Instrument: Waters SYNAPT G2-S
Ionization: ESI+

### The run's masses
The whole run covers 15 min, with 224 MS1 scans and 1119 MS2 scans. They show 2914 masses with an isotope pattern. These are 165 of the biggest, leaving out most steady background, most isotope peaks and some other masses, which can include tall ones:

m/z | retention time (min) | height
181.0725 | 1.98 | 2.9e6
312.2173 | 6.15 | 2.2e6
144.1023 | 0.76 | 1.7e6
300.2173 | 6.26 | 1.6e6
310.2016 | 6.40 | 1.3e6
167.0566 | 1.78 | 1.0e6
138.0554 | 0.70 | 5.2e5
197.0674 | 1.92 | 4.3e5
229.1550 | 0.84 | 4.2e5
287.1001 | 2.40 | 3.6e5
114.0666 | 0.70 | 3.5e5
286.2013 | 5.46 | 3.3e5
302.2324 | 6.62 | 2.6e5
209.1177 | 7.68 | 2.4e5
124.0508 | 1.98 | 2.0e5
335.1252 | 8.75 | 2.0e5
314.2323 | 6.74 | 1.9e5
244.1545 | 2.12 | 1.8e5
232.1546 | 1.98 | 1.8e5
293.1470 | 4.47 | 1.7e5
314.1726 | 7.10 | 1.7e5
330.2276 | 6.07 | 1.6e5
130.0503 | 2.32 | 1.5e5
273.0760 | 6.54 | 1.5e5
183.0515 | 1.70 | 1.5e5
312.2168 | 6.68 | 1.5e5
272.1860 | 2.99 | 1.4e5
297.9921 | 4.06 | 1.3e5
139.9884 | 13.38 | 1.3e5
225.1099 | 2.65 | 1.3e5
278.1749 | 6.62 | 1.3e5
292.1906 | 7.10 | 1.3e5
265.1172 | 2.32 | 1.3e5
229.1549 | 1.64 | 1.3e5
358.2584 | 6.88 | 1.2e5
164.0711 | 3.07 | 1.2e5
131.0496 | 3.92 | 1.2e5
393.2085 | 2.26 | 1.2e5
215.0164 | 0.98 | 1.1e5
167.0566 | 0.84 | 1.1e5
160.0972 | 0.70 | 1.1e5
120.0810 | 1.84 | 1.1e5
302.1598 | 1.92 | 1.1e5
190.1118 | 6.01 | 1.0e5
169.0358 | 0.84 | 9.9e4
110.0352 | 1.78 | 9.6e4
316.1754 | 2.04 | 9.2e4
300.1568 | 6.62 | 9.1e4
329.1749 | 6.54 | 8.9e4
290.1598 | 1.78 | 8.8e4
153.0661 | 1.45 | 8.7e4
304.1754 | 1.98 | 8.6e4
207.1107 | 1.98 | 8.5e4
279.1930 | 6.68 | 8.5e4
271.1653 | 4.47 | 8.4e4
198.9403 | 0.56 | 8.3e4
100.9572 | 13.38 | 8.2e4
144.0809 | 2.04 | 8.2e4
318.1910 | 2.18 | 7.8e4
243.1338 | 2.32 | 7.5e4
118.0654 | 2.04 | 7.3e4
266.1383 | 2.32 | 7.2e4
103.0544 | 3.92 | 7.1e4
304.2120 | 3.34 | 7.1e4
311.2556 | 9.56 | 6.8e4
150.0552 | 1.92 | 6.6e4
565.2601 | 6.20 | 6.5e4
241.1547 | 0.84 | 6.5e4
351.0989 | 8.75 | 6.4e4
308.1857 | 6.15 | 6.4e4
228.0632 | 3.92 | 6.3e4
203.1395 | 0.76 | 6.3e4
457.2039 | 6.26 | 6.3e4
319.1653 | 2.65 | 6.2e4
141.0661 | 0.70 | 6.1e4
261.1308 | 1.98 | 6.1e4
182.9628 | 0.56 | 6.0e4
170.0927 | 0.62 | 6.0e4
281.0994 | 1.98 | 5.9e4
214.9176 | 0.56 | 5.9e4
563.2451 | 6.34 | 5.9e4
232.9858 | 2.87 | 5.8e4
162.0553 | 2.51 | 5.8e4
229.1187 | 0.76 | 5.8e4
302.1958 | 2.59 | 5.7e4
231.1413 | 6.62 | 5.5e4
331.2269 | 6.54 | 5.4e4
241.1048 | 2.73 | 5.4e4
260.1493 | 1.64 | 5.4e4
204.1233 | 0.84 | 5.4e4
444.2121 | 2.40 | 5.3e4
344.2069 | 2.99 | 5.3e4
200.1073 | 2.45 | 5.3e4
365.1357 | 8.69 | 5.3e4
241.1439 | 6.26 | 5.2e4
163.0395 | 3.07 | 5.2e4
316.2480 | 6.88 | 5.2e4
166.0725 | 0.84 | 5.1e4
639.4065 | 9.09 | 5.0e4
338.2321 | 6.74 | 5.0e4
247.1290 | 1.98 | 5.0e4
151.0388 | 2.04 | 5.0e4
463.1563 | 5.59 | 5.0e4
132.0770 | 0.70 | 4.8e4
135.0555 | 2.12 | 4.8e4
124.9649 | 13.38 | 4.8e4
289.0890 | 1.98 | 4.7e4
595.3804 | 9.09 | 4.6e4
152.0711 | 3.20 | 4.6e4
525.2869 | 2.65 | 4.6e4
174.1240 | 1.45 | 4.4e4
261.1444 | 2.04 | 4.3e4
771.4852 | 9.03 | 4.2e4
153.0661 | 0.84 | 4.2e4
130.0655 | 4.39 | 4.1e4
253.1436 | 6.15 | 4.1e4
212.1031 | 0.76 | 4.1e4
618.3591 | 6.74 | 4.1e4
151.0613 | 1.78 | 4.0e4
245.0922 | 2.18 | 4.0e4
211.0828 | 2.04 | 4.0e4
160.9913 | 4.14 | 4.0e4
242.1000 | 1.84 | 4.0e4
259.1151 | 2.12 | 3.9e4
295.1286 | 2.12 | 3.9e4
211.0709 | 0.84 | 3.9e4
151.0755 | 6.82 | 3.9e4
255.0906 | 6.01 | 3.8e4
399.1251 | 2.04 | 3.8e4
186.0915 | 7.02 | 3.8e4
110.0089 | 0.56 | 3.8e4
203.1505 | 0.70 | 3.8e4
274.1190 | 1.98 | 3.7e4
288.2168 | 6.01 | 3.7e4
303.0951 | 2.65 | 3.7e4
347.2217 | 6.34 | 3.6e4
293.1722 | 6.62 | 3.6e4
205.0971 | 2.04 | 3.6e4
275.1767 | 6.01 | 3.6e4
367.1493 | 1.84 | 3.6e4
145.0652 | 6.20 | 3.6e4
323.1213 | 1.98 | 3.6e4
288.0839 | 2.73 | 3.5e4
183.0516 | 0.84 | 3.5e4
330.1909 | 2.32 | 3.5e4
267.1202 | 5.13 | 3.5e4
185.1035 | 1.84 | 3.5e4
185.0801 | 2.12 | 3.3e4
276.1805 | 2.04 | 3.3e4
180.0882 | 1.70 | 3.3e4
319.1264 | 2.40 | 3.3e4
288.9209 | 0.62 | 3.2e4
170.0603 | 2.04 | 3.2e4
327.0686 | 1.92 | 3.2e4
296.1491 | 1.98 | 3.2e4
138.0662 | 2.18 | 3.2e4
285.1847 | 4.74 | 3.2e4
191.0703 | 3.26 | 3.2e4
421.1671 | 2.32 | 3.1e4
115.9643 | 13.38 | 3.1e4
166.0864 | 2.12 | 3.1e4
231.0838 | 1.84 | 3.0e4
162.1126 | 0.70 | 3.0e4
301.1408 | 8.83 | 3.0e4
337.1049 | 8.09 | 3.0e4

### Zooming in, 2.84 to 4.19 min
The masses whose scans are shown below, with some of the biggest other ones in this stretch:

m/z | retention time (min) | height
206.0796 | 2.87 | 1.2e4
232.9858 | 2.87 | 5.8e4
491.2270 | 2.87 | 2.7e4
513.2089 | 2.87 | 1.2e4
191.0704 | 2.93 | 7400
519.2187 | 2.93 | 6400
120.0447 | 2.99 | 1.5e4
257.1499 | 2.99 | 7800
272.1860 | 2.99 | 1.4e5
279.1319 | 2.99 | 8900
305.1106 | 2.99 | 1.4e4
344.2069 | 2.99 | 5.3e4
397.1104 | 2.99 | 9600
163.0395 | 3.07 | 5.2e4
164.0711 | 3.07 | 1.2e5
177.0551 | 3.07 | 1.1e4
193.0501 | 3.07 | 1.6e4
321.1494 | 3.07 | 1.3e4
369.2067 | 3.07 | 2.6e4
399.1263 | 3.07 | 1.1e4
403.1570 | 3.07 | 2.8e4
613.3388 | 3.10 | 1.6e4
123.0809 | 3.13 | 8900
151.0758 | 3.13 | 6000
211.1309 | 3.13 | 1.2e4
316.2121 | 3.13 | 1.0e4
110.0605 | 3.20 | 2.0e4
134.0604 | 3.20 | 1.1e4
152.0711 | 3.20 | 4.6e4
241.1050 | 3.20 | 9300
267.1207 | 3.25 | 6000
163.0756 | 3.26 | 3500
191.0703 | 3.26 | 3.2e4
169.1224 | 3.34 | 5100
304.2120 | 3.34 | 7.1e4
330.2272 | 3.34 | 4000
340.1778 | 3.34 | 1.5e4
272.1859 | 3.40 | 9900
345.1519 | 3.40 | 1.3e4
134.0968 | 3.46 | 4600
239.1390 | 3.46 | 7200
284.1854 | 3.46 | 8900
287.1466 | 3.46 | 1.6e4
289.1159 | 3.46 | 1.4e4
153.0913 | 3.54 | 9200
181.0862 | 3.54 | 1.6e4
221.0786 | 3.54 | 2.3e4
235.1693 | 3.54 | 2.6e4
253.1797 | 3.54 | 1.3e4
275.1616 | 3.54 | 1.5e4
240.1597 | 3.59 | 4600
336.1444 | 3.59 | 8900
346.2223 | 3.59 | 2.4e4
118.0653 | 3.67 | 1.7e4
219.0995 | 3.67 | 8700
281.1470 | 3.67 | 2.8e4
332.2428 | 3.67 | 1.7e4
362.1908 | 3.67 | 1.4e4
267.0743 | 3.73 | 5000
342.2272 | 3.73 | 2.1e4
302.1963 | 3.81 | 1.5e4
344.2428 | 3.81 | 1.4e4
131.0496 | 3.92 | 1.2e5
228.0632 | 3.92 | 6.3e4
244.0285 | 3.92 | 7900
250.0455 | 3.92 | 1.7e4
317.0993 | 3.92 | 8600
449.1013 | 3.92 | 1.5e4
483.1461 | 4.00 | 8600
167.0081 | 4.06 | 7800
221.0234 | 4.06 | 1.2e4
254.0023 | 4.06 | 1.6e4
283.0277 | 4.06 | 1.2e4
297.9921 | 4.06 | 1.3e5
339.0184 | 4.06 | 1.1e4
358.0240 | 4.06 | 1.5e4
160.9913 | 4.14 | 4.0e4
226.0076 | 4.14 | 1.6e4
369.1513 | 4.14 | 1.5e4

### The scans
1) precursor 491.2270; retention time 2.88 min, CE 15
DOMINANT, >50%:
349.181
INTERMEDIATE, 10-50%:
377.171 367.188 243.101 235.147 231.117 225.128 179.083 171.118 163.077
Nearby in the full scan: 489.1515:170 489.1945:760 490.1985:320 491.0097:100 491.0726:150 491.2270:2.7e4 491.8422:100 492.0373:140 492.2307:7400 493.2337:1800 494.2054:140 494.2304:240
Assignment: Best ion formula, uncertain: C26H35O9+.
Fragment ions:
  163.077 C10H11O2+
  171.118 C13H15+
  225.128 C16H17O+
  231.117 C18H15+
  235.147 C18H19+
  243.101 C15H15O3+
  349.181 C23H25O3+
  367.188 C23H27O4+
Structure candidates for C26H34O9 [M+H]+, most likely first:
  CC(=O)OC1CC(O)CC2(O)CCC3C(CCC4(C)C(c5ccc(=O)oc5)C(O)CC34O)C12C=O (0.14)
  CC(=O)OC1CC(O)C2(C=O)C3CCC4(C)C(c5ccc(=O)oc5)C(O)CC4(O)C3CCC2(O)C1 (0.06)
  not listed (0.80)

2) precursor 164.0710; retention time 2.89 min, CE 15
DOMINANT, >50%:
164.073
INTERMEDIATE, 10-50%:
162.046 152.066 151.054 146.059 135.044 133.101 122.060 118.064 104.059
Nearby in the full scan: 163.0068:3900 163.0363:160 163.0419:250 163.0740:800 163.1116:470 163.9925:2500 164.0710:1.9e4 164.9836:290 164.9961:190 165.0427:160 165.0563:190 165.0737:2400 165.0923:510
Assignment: Ranked ion formulas (unconfirmed): C9H10NO2+ 0.96. Top candidate: [M+H]+ of C9H9NO2. Under C9H10NO2+: peaks explained: 146.059 C9H8NO+, 135.044 C8H7O2+, 122.060 C7H8NO+, 118.064 C8H8N+. Neutral losses: C2H2O to 122.060.

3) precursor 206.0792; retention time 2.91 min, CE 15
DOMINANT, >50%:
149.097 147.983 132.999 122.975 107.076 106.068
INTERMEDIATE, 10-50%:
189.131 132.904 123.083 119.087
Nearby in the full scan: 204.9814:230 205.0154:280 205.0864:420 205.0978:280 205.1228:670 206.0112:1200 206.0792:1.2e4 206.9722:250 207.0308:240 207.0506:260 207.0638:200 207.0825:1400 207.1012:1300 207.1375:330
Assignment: Unassigned.

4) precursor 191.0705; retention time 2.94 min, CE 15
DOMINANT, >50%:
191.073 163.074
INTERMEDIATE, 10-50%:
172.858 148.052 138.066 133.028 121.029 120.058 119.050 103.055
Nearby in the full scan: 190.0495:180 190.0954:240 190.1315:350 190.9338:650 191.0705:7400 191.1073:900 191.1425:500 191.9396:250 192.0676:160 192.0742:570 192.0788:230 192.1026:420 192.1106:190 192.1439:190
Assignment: Small ions: 103.055 C8H7+.

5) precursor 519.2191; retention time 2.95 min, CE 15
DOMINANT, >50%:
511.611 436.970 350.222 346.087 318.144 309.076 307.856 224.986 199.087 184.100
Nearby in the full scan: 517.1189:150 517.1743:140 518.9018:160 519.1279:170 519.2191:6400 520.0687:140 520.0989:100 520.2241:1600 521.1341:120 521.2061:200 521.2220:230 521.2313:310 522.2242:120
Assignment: Composition C25H36NaO10+; not identified further. A better scan would help confirm this. Much of the strong signal is not assigned to this ion.

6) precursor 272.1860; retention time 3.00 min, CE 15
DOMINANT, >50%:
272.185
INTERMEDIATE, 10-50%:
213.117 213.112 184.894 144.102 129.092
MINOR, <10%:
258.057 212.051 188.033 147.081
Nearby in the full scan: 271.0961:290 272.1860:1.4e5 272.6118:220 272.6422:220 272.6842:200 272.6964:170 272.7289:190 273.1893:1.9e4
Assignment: Best ion formula, uncertain: C14H26NO4+.

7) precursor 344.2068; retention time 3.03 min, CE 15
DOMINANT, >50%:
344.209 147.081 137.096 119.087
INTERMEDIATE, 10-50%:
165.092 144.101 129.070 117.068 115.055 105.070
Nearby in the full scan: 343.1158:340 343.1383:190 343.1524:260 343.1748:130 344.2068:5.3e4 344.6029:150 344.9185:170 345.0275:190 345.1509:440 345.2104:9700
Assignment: A weak lead: CAR 10:2;O2, C17H29NO6, [M+H]+. A better scan would help confirm this.
Fragment ions:
  105.070 C8H9+
  115.055 C9H7+
  119.087 C9H11+
  129.070 C10H9+
  137.096 C9H13O+
  144.101 C7H14NO2+
  147.081 C10H11O+
  165.092 C10H13O2+
  344.209 C17H30NO6+ precursor

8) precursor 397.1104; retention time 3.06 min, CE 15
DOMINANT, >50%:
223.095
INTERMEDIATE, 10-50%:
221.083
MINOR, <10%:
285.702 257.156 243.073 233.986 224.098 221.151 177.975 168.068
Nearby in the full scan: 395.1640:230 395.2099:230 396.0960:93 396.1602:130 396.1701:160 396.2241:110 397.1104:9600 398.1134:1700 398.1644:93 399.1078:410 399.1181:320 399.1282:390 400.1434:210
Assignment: Unassigned.

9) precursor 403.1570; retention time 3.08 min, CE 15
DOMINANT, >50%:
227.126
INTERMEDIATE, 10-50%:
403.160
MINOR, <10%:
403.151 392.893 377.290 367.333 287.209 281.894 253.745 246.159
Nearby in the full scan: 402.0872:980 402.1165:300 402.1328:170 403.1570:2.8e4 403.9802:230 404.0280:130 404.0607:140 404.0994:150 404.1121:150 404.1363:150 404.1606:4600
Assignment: Composition C16H28NaO10+; not identified further. A better scan would help confirm this.
Fragment ions:
  227.126 C10H20NaO4+
  403.160 C16H28NaO10+ precursor

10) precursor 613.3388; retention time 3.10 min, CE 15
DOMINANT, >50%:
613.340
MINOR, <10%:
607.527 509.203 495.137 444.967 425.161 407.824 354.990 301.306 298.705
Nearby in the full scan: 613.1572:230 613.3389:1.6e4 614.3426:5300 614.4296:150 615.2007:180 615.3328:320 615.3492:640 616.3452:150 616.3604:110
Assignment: Composition C26H54NaO14+; not identified further. This ion alone may not settle the call.

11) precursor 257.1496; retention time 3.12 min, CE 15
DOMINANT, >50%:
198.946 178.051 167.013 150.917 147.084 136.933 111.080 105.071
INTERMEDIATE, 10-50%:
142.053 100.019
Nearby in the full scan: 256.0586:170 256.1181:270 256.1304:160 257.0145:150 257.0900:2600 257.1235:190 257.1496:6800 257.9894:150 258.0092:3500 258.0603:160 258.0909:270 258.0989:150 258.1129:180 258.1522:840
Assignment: Best ion formula, uncertain: C12H21N2O4+. This ion alone may not settle the call. Much of the strong signal is not assigned to this ion.

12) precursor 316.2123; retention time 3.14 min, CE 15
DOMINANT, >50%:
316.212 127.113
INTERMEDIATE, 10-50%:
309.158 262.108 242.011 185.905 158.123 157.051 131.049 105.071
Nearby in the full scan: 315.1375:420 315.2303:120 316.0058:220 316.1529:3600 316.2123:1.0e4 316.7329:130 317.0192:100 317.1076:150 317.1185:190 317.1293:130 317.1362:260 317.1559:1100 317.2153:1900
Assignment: Best ion formula, uncertain: C16H30NO5+. A better scan would help confirm this. Much of the strong signal is not assigned to this ion.

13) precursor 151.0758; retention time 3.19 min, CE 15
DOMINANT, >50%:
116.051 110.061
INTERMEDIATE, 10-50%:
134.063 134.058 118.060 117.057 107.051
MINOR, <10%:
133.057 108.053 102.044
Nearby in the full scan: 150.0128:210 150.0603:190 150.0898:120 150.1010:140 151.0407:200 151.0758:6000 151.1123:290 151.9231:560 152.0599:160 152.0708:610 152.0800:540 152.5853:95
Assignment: Composition C9H11O2+; not identified further. A better scan would help confirm this. Much of the strong signal is not assigned to this ion.

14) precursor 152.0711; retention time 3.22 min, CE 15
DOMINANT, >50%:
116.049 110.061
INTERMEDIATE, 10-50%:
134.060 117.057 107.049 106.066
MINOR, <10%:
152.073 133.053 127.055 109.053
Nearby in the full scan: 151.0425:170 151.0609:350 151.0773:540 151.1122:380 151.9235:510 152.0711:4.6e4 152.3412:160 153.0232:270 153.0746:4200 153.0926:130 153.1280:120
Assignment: Composition C8H10NO2+; not identified further.
Fragment ions:
  106.066 C7H8N+ loss of CH2O2
  107.049 C7H7O+ loss of CH3NO
  110.061 C6H8NO+ loss of C2H2O
  116.049 C8H6N+ loss of 2 H2O
  134.060 C8H8NO+ loss of H2O

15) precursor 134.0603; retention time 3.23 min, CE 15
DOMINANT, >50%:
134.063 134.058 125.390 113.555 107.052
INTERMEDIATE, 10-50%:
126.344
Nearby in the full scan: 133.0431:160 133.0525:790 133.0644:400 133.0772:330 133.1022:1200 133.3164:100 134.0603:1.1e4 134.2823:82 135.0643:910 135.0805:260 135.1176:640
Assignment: Elutes with scan 14, whose fragments include this mass, so it may be a piece formed before the scan. Going by this scan only: Composition C8H8NO+; not identified further. This ion alone may not settle the call. Much of the strong signal is not assigned to this ion.

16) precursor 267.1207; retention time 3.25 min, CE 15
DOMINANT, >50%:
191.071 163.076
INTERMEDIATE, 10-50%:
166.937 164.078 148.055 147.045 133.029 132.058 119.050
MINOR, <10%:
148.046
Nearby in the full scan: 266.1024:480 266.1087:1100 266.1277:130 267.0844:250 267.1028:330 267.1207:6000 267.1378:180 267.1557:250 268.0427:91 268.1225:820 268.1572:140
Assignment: Best ion formula, uncertain: C14H19O5+.
Fragment ions:
  119.050 C8H7O+
  133.029 C8H5O2+
  147.045 C9H7O2+
  163.076 C10H11O2+
  191.071 C11H11O3+ loss of C3H8O2

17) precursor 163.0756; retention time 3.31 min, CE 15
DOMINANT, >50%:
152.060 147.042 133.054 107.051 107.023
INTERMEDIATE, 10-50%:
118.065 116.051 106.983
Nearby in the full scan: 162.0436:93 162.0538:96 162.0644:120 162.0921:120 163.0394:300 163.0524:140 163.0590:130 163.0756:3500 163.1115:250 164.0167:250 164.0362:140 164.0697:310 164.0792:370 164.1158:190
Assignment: Composition C10H11O2+; not identified further. Possibly formed in the source. Much of the strong signal is not assigned to this ion.

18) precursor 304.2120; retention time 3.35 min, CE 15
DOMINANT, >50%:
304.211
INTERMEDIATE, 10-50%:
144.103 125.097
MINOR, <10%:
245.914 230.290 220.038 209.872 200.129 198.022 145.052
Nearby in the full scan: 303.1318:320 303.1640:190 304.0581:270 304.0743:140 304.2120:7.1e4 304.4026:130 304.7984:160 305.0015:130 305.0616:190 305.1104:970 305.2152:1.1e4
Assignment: Small ions: 144.103 C7H14NO2+, 125.097 C8H13O+.

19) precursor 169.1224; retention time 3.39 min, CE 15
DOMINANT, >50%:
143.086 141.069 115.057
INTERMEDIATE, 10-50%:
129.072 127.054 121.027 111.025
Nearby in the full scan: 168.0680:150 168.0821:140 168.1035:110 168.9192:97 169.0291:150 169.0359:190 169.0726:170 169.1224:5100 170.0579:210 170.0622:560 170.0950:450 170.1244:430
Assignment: Best ion formula, uncertain: C10H17O2+. Much of the strong signal is not assigned to this ion.

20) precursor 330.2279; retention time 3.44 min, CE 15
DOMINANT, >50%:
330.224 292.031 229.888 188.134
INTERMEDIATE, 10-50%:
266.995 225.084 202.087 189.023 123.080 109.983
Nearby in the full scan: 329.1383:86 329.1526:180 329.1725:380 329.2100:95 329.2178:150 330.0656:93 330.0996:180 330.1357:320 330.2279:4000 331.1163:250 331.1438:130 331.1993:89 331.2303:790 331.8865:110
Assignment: Best ion formula, uncertain: C17H32NO5+. A better scan would help confirm this. Much of the strong signal is not assigned to this ion.

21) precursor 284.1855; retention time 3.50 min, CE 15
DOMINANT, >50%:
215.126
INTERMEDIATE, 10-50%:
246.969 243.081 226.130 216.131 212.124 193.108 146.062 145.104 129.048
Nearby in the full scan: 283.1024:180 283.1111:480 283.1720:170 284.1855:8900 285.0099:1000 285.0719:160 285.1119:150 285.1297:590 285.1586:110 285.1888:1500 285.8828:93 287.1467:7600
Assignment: Best ion formula, uncertain: C15H26NO4+. A better scan would help confirm this. Much of the strong signal is not assigned to this ion.

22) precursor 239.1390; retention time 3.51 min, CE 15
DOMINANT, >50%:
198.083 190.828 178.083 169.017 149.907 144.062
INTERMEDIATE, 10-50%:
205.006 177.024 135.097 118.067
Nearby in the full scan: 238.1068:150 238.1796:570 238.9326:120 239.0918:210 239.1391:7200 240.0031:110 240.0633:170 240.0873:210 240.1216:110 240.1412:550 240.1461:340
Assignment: Composition C12H19N2O3+; not identified further. A better scan would help confirm this. Much of the strong signal is not assigned to this ion.

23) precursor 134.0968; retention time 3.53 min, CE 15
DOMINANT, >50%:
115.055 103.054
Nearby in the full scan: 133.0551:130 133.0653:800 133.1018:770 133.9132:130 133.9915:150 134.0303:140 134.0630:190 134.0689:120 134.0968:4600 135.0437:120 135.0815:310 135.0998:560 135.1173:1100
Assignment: Composition C9H12N+; not identified further. A better scan would help confirm this. Much of the strong signal is not assigned to this ion.

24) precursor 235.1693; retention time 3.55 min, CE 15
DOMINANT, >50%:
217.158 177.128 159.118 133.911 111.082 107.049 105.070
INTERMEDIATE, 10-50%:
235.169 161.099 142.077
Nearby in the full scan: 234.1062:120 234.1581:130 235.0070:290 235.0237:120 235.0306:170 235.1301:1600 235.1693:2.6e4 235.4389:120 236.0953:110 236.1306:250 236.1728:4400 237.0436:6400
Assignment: Composition C15H23O2+; not identified further. Much of the strong signal is not assigned to this ion.

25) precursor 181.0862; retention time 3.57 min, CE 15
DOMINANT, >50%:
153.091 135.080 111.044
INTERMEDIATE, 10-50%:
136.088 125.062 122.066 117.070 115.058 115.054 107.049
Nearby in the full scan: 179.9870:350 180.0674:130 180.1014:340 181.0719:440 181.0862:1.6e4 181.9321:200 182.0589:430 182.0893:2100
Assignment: Ion C10H13O3+, likely [M+H]+ of C10H12O3; structure open.
Fragment ions:
  107.049 C7H7O+ loss of C3H6O2
  111.044 C6H7O2+ loss of C4H6O
  115.054 C9H7+
  117.070 C9H9+ loss of CH2O2 + H2O
  135.080 C9H11O+ loss of CH2O2
  153.091 C9H13O2+ loss of CO

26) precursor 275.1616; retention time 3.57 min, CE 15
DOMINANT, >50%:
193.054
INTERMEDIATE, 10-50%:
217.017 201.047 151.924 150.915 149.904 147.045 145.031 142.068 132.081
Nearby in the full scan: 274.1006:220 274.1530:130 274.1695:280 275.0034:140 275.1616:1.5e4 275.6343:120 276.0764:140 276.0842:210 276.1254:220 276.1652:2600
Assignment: Best ion formula, uncertain: C15H24NaO3+. This ion alone may not settle the call. Much of the strong signal is not assigned to this ion.

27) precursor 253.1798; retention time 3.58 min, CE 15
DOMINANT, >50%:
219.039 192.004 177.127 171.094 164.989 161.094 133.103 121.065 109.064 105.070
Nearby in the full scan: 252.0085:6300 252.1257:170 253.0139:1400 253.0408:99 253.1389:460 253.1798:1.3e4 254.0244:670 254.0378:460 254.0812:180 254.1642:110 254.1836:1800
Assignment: Best ion formula, uncertain: C15H25O3+. Much of the strong signal is not assigned to this ion.

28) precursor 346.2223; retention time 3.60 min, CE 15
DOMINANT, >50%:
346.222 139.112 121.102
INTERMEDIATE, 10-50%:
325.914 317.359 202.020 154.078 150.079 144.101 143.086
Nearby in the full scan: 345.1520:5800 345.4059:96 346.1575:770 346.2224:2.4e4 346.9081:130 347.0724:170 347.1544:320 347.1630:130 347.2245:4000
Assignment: Small ions: 143.086 C11H11+, 121.102 C9H13+.

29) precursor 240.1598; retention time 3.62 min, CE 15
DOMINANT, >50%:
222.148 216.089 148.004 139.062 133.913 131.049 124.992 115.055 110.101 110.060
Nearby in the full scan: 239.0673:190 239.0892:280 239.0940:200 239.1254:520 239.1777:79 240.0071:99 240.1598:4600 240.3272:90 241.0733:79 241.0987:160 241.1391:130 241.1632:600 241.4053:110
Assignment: Best ion formula, uncertain: C13H22NO3+. Much of the strong signal is not assigned to this ion.

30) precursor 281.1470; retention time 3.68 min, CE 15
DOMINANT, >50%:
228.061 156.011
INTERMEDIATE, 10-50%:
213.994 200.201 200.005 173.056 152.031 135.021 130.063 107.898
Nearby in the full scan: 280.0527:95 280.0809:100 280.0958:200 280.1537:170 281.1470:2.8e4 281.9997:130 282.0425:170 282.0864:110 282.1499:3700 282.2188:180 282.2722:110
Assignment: Best ion formula, uncertain: C12H22N2NaO4+. This ion alone may not settle the call. Much of the strong signal is not assigned to this ion.

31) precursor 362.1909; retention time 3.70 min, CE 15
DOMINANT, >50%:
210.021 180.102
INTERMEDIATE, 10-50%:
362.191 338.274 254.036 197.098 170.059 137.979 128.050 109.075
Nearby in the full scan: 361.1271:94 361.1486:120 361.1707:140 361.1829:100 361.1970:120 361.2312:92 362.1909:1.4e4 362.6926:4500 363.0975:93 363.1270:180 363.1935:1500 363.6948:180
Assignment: Small ions: 128.050 C9H6N+.

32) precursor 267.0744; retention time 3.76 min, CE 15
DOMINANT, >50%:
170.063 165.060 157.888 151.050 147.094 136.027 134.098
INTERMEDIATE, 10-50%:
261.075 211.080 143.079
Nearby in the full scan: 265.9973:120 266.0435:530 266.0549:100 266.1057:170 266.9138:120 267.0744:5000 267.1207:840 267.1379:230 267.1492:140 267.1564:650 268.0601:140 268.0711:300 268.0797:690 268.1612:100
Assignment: Best ion formula, uncertain: C13H12N2NaO3+. A better scan would help confirm this. Much of the strong signal is not assigned to this ion.

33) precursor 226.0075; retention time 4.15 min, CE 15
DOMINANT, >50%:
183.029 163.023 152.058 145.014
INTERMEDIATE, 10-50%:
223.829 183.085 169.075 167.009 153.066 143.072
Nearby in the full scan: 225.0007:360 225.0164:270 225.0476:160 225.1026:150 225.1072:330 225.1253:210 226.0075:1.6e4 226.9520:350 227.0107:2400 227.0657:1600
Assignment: No confident match or formula.

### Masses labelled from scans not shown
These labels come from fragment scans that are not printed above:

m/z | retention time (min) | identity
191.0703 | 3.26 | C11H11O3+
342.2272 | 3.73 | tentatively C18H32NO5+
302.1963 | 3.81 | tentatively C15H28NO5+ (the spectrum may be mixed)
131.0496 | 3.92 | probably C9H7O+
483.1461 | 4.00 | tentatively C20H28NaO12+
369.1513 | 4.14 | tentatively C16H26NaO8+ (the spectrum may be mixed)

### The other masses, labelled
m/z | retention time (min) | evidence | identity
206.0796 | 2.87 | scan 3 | unlabelled
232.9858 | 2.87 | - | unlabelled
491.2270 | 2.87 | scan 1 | tentatively C26H35O9+
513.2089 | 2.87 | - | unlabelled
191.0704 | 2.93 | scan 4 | unlabelled
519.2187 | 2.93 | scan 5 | probably C25H36NaO10+ (the spectrum may be mixed)
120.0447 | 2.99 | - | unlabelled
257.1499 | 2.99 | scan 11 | tentatively C12H21N2O4+ (the spectrum may be mixed)
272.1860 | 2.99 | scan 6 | tentatively C14H26NO4+
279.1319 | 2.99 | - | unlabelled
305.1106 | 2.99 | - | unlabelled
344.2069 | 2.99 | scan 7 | tentatively CAR 10:2;O2, C17H29NO6 [M+H]+
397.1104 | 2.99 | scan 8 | unlabelled
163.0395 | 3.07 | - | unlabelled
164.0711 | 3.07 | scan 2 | unlabelled
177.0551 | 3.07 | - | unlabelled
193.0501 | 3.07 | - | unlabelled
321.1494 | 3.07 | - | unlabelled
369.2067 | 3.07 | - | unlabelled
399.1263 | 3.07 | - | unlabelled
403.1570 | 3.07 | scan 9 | probably C16H28NaO10+
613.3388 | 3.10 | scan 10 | probably C26H54NaO14+
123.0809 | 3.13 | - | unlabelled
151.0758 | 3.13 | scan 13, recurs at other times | probably C9H11O2+ (the spectrum may be mixed) (perhaps background, or a peak's tail)
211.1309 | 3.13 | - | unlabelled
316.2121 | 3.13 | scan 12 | tentatively C16H30NO5+ (the spectrum may be mixed)
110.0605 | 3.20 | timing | probably an in-source fragment of the molecule that gives 152.0711 (C8H10NO2+)
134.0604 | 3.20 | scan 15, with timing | C8H8NO+, probably an in-source fragment of the molecule that gives 152.0711 (C8H10NO2+)
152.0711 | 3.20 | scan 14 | C8H10NO2+
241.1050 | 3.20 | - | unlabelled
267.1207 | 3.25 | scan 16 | tentatively C14H19O5+
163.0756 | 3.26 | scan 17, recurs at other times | probably C10H11O2+ (the spectrum may be mixed) (perhaps background, or a peak's tail)
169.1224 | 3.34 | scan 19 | tentatively C10H17O2+ (the spectrum may be mixed)
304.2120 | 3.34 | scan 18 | unlabelled
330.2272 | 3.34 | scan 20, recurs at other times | tentatively C17H32NO5+ (the spectrum may be mixed) (perhaps background, or a peak's tail)
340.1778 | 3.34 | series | probably a PEG-type polymer or detergent, in a series 44.026 Da apart in neutral mass
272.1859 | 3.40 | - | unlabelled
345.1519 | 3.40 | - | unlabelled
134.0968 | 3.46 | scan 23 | probably C9H12N+ (the spectrum may be mixed)
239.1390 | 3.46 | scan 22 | probably C12H19N2O3+ (the spectrum may be mixed)
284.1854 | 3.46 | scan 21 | tentatively C15H26NO4+ (the spectrum may be mixed)
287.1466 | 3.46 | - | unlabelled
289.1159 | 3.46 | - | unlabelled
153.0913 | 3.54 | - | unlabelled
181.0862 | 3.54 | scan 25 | probably C10H12O3 [M+H]+
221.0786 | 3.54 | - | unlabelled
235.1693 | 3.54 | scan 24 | probably C15H23O2+ (the spectrum may be mixed)
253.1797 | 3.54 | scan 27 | tentatively C15H25O3+ (the spectrum may be mixed)
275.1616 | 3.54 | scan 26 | tentatively C15H24NaO3+ (the spectrum may be mixed)
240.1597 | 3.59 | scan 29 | tentatively C13H22NO3+ (the spectrum may be mixed)
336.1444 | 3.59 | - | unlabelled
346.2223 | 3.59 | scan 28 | unlabelled
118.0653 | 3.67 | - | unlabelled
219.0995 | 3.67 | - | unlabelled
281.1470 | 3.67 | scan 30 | tentatively C12H22N2NaO4+ (the spectrum may be mixed)
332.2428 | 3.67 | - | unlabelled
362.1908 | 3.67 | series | probably a PEG-type polymer or detergent, in a series 44.026 Da apart in neutral mass
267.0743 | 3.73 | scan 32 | tentatively C13H12N2NaO3+ (the spectrum may be mixed)
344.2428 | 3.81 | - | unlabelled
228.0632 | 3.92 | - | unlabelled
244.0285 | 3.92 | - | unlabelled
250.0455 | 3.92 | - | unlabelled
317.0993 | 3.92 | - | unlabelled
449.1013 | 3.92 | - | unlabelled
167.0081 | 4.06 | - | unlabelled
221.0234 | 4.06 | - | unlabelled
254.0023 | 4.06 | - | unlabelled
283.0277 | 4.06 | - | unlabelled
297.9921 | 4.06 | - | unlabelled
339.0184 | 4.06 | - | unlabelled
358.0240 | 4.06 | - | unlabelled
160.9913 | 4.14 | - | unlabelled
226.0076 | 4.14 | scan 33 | unlabelled